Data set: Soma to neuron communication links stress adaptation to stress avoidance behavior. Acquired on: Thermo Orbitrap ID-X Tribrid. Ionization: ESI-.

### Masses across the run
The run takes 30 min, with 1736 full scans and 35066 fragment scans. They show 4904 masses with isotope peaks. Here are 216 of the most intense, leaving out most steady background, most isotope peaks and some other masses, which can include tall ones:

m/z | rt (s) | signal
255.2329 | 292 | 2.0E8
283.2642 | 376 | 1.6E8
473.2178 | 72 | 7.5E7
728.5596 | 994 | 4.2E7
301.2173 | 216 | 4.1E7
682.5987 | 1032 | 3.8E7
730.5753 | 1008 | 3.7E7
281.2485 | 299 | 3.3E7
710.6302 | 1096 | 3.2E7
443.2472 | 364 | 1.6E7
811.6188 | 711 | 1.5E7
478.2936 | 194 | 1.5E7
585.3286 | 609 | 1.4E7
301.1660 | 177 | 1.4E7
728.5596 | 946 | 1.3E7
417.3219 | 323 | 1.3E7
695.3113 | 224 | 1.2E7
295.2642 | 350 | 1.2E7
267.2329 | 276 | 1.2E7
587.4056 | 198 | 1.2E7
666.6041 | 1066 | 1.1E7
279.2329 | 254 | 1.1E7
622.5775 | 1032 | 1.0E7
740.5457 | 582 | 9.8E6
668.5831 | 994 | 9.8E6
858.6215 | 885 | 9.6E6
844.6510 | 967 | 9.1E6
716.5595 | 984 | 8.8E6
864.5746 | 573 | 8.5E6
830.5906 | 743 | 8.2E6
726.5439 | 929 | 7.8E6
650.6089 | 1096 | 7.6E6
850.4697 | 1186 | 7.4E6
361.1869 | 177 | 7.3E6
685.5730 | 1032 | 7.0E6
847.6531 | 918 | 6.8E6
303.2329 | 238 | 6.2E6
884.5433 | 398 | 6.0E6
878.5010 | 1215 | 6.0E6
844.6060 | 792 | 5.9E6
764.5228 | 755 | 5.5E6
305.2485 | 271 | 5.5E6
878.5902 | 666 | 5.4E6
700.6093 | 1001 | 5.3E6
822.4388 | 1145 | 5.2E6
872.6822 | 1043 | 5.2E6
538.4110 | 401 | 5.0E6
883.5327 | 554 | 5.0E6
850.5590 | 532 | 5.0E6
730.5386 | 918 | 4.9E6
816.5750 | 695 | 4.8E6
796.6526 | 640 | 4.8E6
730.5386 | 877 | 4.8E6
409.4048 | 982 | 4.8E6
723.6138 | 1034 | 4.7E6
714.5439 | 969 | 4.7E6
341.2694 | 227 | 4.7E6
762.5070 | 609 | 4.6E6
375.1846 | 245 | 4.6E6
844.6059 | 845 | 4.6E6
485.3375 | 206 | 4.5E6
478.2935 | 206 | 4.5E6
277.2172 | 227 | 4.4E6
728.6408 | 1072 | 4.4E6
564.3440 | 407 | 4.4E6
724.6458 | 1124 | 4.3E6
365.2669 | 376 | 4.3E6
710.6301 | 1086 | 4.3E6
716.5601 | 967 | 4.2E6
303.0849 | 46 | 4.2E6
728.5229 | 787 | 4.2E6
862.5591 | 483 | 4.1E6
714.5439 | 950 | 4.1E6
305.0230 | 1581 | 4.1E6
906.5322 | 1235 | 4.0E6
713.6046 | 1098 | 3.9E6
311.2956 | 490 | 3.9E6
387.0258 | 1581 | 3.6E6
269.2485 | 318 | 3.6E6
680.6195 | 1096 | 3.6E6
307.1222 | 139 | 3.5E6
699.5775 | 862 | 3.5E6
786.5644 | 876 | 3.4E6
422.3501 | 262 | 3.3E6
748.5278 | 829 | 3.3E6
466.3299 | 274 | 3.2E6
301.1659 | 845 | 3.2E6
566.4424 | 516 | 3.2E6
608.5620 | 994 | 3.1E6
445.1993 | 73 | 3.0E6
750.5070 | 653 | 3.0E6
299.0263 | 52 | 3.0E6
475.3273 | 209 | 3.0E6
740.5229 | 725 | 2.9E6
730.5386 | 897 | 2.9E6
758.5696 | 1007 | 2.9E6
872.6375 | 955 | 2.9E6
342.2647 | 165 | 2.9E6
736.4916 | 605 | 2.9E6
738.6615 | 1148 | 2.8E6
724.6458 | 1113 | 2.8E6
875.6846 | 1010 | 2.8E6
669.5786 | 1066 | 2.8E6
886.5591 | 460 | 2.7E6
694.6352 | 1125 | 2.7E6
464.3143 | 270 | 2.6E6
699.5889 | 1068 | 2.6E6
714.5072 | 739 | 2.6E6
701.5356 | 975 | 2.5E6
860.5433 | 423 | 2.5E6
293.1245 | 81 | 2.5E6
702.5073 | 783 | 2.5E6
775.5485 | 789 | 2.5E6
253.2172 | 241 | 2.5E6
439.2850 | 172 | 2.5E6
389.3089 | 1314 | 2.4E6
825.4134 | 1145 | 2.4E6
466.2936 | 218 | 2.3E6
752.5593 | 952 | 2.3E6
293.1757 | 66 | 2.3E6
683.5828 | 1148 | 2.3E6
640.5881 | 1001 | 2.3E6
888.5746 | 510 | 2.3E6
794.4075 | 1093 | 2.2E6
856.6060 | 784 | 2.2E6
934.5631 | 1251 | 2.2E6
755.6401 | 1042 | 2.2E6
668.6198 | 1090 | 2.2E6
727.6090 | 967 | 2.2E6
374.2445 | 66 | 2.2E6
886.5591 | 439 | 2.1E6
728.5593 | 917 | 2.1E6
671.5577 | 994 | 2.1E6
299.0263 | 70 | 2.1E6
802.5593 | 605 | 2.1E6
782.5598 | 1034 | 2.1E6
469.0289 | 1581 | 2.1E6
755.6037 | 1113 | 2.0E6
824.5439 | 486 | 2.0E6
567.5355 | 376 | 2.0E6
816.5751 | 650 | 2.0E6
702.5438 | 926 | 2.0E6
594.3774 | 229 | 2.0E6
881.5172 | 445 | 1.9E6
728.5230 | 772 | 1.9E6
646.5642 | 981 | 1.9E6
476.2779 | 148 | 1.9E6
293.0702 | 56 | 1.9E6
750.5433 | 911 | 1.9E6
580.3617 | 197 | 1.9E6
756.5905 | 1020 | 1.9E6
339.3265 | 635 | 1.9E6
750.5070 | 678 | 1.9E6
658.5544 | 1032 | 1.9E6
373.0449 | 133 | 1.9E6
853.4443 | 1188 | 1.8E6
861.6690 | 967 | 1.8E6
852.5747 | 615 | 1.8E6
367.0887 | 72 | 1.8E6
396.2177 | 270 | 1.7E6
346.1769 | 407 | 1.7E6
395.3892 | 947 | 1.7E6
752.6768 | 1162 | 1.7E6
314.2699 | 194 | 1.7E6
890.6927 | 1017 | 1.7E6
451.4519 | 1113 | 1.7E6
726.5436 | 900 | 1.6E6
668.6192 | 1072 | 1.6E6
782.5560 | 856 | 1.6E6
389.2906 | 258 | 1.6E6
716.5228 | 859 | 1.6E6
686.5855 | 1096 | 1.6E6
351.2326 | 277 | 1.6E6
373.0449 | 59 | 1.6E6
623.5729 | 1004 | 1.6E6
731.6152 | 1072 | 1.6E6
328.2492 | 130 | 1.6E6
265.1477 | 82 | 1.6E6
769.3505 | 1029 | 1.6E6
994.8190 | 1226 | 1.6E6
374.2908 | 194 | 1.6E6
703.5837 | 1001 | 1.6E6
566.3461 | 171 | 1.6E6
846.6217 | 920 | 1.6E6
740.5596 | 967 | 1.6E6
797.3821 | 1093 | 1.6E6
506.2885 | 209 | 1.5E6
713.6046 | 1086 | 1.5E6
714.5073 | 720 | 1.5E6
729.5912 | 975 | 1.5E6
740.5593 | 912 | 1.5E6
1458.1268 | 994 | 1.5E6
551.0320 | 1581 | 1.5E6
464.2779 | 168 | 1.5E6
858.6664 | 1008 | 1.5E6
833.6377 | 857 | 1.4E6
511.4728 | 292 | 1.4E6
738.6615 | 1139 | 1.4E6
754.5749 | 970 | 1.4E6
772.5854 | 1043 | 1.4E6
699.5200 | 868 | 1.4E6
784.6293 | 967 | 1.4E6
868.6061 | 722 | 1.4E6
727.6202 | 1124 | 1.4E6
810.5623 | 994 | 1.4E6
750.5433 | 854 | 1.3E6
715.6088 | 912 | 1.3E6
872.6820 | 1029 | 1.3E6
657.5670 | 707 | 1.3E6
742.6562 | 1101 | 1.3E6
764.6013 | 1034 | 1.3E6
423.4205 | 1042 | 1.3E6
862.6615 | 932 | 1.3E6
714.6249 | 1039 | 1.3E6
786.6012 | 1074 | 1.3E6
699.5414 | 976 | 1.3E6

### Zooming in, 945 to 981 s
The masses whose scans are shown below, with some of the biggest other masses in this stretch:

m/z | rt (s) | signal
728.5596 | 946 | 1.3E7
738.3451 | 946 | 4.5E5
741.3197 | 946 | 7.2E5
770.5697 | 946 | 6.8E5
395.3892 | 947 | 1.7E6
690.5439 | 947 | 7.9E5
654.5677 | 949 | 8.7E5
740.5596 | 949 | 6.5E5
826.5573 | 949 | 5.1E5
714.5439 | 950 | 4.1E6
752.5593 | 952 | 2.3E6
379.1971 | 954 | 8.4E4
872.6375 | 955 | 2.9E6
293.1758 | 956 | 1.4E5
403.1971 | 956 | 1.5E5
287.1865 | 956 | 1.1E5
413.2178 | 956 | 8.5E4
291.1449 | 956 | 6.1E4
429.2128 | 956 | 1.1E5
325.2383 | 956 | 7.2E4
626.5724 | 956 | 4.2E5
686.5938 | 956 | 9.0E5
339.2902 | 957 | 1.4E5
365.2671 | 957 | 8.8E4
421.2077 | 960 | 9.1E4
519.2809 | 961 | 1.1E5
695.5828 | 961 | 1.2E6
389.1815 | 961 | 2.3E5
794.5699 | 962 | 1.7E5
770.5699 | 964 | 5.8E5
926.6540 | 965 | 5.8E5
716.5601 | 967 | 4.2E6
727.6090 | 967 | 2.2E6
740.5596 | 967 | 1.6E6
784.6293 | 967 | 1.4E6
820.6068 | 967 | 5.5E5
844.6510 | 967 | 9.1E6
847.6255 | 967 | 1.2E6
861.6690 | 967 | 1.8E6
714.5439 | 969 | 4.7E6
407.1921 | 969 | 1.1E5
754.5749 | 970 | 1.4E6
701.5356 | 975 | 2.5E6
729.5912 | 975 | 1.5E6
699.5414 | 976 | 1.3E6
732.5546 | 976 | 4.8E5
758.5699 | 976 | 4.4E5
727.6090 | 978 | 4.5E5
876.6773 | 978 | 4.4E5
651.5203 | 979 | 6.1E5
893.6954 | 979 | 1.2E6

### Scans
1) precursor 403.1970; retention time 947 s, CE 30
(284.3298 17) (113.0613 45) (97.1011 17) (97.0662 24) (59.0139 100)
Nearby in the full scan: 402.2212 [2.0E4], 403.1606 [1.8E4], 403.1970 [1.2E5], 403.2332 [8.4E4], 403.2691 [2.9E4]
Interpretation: Composition C19H31O9-; not identified further.
Peaks: 59.0139 C2H3O2-; 97.0662 C6H9O-; 113.0613 C6H9O2-

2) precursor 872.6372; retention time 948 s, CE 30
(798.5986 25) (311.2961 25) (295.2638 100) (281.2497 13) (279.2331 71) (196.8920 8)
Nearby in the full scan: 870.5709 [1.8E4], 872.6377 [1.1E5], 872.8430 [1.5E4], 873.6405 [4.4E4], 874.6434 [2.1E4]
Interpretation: Fragments are those of a phosphatidylcholine. Mass fits PC 19:1_19:1, C46H88NO8P, as [M+CH3COO]-. Chain lengths come from the fragments; sn-positions and double-bond positions are open.
Peaks: 279.2331 C18H31O2-; 295.2638 C19H35O2-; 311.2961 C20H39O2-

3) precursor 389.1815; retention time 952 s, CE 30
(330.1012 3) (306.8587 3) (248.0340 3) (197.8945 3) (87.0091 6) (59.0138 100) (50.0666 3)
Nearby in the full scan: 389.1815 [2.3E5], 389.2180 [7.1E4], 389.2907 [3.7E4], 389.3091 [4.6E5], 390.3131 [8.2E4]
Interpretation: Best ion formula, uncertain: C18H29O9-. The spectrum may be mixed.
Peaks: 59.0138 C2H3O2-; 87.0091 C3H3O3-

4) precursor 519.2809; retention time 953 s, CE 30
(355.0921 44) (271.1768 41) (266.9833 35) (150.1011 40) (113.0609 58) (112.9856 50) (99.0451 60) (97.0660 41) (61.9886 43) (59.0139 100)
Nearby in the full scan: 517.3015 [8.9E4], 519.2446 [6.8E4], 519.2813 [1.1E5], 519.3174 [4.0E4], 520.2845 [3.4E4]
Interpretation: Best ion formula, uncertain: C25H43O11-. This ion alone may not settle the call. The spectrum may be mixed.
Peaks: 59.0139 C2H3O2-; 97.0660 C6H9O-; 99.0451 C5H7O2-; 113.0609 C6H9O2-

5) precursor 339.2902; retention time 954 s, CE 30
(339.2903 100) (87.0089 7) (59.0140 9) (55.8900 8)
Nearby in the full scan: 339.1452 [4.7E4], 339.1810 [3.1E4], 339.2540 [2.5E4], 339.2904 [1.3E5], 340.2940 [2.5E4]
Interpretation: Best ion formula, uncertain: C21H39O3-. The spectrum may be mixed.
Peaks: 59.0140 C2H3O2-; 87.0089 C3H3O3-; 339.2903 C21H39O3- (precursor)

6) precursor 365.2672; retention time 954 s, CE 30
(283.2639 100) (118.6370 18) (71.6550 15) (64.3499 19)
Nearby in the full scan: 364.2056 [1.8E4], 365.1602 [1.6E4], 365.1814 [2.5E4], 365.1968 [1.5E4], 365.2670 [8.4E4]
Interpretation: Best ion formula, uncertain: C20H38NaO4-. This ion alone may not settle the call.
Peaks: 283.2639 C18H35O2-

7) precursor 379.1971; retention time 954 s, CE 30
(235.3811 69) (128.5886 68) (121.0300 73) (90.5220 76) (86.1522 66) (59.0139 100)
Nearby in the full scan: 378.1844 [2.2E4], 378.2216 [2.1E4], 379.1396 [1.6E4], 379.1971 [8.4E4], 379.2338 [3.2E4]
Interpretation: Best ion formula, uncertain: C17H31O9-. A better scan would help confirm this. Much of the strong signal is not assigned to this ion.

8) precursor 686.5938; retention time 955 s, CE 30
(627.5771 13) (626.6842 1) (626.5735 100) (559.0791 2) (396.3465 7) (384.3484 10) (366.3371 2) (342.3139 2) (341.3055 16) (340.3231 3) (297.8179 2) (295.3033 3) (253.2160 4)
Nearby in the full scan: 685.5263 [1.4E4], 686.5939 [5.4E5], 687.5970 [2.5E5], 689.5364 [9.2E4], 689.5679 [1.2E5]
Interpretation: Ion C40H80NO7-, likely [M+CH3COO]- of C38H77NO5; structure open. Class: Sphingolipids.
Peaks: 341.3055 C21H41O3-; 384.3484 C23H46NO3-; 626.5735 C38H76NO5-

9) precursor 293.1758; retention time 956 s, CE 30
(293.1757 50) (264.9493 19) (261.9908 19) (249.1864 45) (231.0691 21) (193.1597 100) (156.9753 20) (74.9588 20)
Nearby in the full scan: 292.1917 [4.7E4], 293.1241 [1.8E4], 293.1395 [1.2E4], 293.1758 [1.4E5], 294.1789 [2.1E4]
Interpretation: Best ion formula, uncertain: C17H25O4-.
Peaks: 193.1597 C13H21O-; 249.1864 C16H25O2-; 293.1757 C17H25O4- (precursor)

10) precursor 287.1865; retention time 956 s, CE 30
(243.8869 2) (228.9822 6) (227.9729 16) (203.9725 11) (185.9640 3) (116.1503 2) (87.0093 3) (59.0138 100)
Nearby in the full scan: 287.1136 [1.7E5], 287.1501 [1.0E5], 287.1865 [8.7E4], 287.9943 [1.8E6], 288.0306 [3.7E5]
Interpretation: Best ion formula, uncertain: C15H27O5-. This ion alone may not settle the call. The spectrum may be mixed.
Peaks: 59.0138 C2H3O2-

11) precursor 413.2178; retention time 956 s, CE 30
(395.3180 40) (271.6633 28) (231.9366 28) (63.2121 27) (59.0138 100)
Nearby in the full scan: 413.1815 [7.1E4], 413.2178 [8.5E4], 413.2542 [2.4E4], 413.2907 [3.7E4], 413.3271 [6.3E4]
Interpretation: Best ion formula, uncertain: C21H33O8-. Much of the strong signal is not assigned to this ion. The spectrum may be mixed.

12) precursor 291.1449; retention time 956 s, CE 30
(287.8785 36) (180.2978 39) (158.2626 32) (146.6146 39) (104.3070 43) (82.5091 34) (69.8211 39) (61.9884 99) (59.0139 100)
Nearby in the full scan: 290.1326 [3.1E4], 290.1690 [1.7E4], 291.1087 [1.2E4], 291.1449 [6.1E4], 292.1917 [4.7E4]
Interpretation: Composition C13H23O7-; not identified further. This ion alone may not settle the call. Much of the strong signal is not assigned to this ion.

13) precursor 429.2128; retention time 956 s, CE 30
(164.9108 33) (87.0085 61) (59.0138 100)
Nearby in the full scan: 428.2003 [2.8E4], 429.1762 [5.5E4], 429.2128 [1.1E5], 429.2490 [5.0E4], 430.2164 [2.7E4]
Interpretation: Composition C21H33O9-; not identified further. A better scan would help confirm this. The spectrum may be mixed.
Peaks: 59.0138 C2H3O2-; 87.0085 C3H3O3-

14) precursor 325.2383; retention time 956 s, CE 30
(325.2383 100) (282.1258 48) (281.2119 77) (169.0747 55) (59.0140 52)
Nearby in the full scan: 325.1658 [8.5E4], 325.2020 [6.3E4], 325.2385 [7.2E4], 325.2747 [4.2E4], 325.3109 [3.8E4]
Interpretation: Best ion formula, uncertain: C19H33O4-. The spectrum may be mixed.
Peaks: 59.0140 C2H3O2-; 281.2119 C17H29O3-; 325.2383 C19H33O4- (precursor)

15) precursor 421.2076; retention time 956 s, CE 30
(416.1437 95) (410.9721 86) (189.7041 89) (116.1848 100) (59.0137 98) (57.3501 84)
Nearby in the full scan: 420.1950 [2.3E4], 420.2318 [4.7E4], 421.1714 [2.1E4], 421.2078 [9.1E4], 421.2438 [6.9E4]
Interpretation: Best ion formula, uncertain: C19H33O10-. Much of the strong signal is not assigned to this ion.

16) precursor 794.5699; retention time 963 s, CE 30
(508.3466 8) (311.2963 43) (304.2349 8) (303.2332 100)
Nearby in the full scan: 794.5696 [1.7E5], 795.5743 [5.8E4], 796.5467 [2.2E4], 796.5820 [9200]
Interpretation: Ion C45H81NO8P-, likely [M-H]- of C45H82NO8P; structure open. Class: Glycerophospholipids.
Peaks: 303.2332 C20H31O2-; 311.2963 C20H39O2-

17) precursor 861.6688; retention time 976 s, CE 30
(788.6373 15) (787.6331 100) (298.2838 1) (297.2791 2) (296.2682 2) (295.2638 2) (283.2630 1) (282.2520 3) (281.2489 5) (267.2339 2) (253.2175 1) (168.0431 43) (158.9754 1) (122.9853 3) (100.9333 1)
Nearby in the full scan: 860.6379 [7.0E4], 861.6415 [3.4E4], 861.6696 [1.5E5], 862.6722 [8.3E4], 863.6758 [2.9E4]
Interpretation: Lipid SM 40:1;O3 (C45H91N2O7P, [M+CH3COO]-); chains and positions are not fixed.
Peaks: 168.0431 C4H11NO4P-; 281.2489 C18H33O2-; 787.6331 C44H88N2O7P-

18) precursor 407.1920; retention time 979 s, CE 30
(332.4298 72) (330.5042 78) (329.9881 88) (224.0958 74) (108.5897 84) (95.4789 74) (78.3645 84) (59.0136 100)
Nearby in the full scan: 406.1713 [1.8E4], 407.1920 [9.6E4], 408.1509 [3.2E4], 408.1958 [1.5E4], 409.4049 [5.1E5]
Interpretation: Best ion formula, uncertain: C18H31O10-. Much of the strong signal is not assigned to this ion.

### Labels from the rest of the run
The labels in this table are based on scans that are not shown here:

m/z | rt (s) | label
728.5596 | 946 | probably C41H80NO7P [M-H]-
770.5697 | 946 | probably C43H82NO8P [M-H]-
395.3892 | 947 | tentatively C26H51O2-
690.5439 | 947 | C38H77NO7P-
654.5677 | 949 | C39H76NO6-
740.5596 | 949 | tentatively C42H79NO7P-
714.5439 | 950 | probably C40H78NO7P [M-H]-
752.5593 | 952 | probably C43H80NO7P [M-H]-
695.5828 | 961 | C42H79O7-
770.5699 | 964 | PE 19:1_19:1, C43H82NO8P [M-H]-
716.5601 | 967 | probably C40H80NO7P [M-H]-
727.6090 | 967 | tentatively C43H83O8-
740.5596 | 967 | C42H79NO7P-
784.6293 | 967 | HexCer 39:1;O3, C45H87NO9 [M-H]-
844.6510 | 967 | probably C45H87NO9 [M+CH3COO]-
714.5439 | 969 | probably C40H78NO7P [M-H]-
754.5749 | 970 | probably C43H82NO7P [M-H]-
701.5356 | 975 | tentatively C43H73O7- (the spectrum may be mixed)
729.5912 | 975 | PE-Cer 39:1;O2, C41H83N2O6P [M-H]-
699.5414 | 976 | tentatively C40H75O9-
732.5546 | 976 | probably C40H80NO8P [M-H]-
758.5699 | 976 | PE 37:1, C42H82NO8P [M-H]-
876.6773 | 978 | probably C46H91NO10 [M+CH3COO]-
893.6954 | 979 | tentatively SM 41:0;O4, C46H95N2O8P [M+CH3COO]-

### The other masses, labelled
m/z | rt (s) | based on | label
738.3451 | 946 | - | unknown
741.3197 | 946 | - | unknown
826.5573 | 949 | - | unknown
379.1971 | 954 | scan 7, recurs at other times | tentatively C17H31O9- (the spectrum may be mixed) (perhaps background, or a peak's tail)
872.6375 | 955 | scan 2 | PC 19:1_19:1, C46H88NO8P [M+CH3COO]-
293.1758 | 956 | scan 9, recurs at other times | tentatively C17H25O4- (perhaps background, or a peak's tail)
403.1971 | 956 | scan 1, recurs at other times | C19H31O9- (perhaps background, or a peak's tail)
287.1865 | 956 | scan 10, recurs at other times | tentatively C15H27O5- (the spectrum may be mixed) (perhaps background, or a peak's tail)
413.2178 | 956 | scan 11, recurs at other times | tentatively C21H33O8- (the spectrum may be mixed) (perhaps background, or a peak's tail)
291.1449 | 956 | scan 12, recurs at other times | probably C13H23O7- (the spectrum may be mixed) (perhaps background, or a peak's tail)
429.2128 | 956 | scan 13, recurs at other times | probably C21H33O9- (the spectrum may be mixed) (perhaps background, or a peak's tail)
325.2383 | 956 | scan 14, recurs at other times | tentatively C19H33O4- (the spectrum may be mixed) (perhaps background, or a peak's tail)
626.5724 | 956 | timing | probably [M-H]- of the molecule that gives 686.5938 (C38H77NO5)
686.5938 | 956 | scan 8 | probably C38H77NO5 [M+CH3COO]-
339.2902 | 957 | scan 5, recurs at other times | tentatively C21H39O3- (the spectrum may be mixed) (perhaps background, or a peak's tail)
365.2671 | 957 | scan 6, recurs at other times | tentatively C20H38NaO4- (perhaps background, or a peak's tail)
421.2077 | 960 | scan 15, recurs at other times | tentatively C19H33O10- (the spectrum may be mixed) (perhaps background, or a peak's tail)
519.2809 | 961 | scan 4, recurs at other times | tentatively C25H43O11- (the spectrum may be mixed) (perhaps background, or a peak's tail)
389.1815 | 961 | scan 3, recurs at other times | tentatively C18H29O9- (the spectrum may be mixed) (perhaps background, or a peak's tail)
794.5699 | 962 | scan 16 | probably C45H82NO8P [M-H]-
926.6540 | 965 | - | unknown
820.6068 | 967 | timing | probably [M+Cl]- of the molecule that gives 784.6293 (HexCer 39:1;O3)
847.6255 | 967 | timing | probably [M+NO3]- of the molecule that gives 784.6293 (HexCer 39:1;O3)
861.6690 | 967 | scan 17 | SM 40:1;O3, C45H91N2O7P [M+CH3COO]-
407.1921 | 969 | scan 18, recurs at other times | tentatively C18H31O10- (the spectrum may be mixed) (perhaps background, or a peak's tail)
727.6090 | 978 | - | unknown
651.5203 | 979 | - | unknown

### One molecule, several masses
- At 956 s, 2 masses probably come from one molecule, C38H77NO5: 686.5938 [M+CH3COO]- and 626.5724 [M-H]-.
- At 967 s, 3 masses probably come from one molecule, HexCer 39:1;O3 (C45H87NO9): 784.6293 [M-H]-, 820.6068 [M+Cl]- and 847.6255 [M+NO3]-.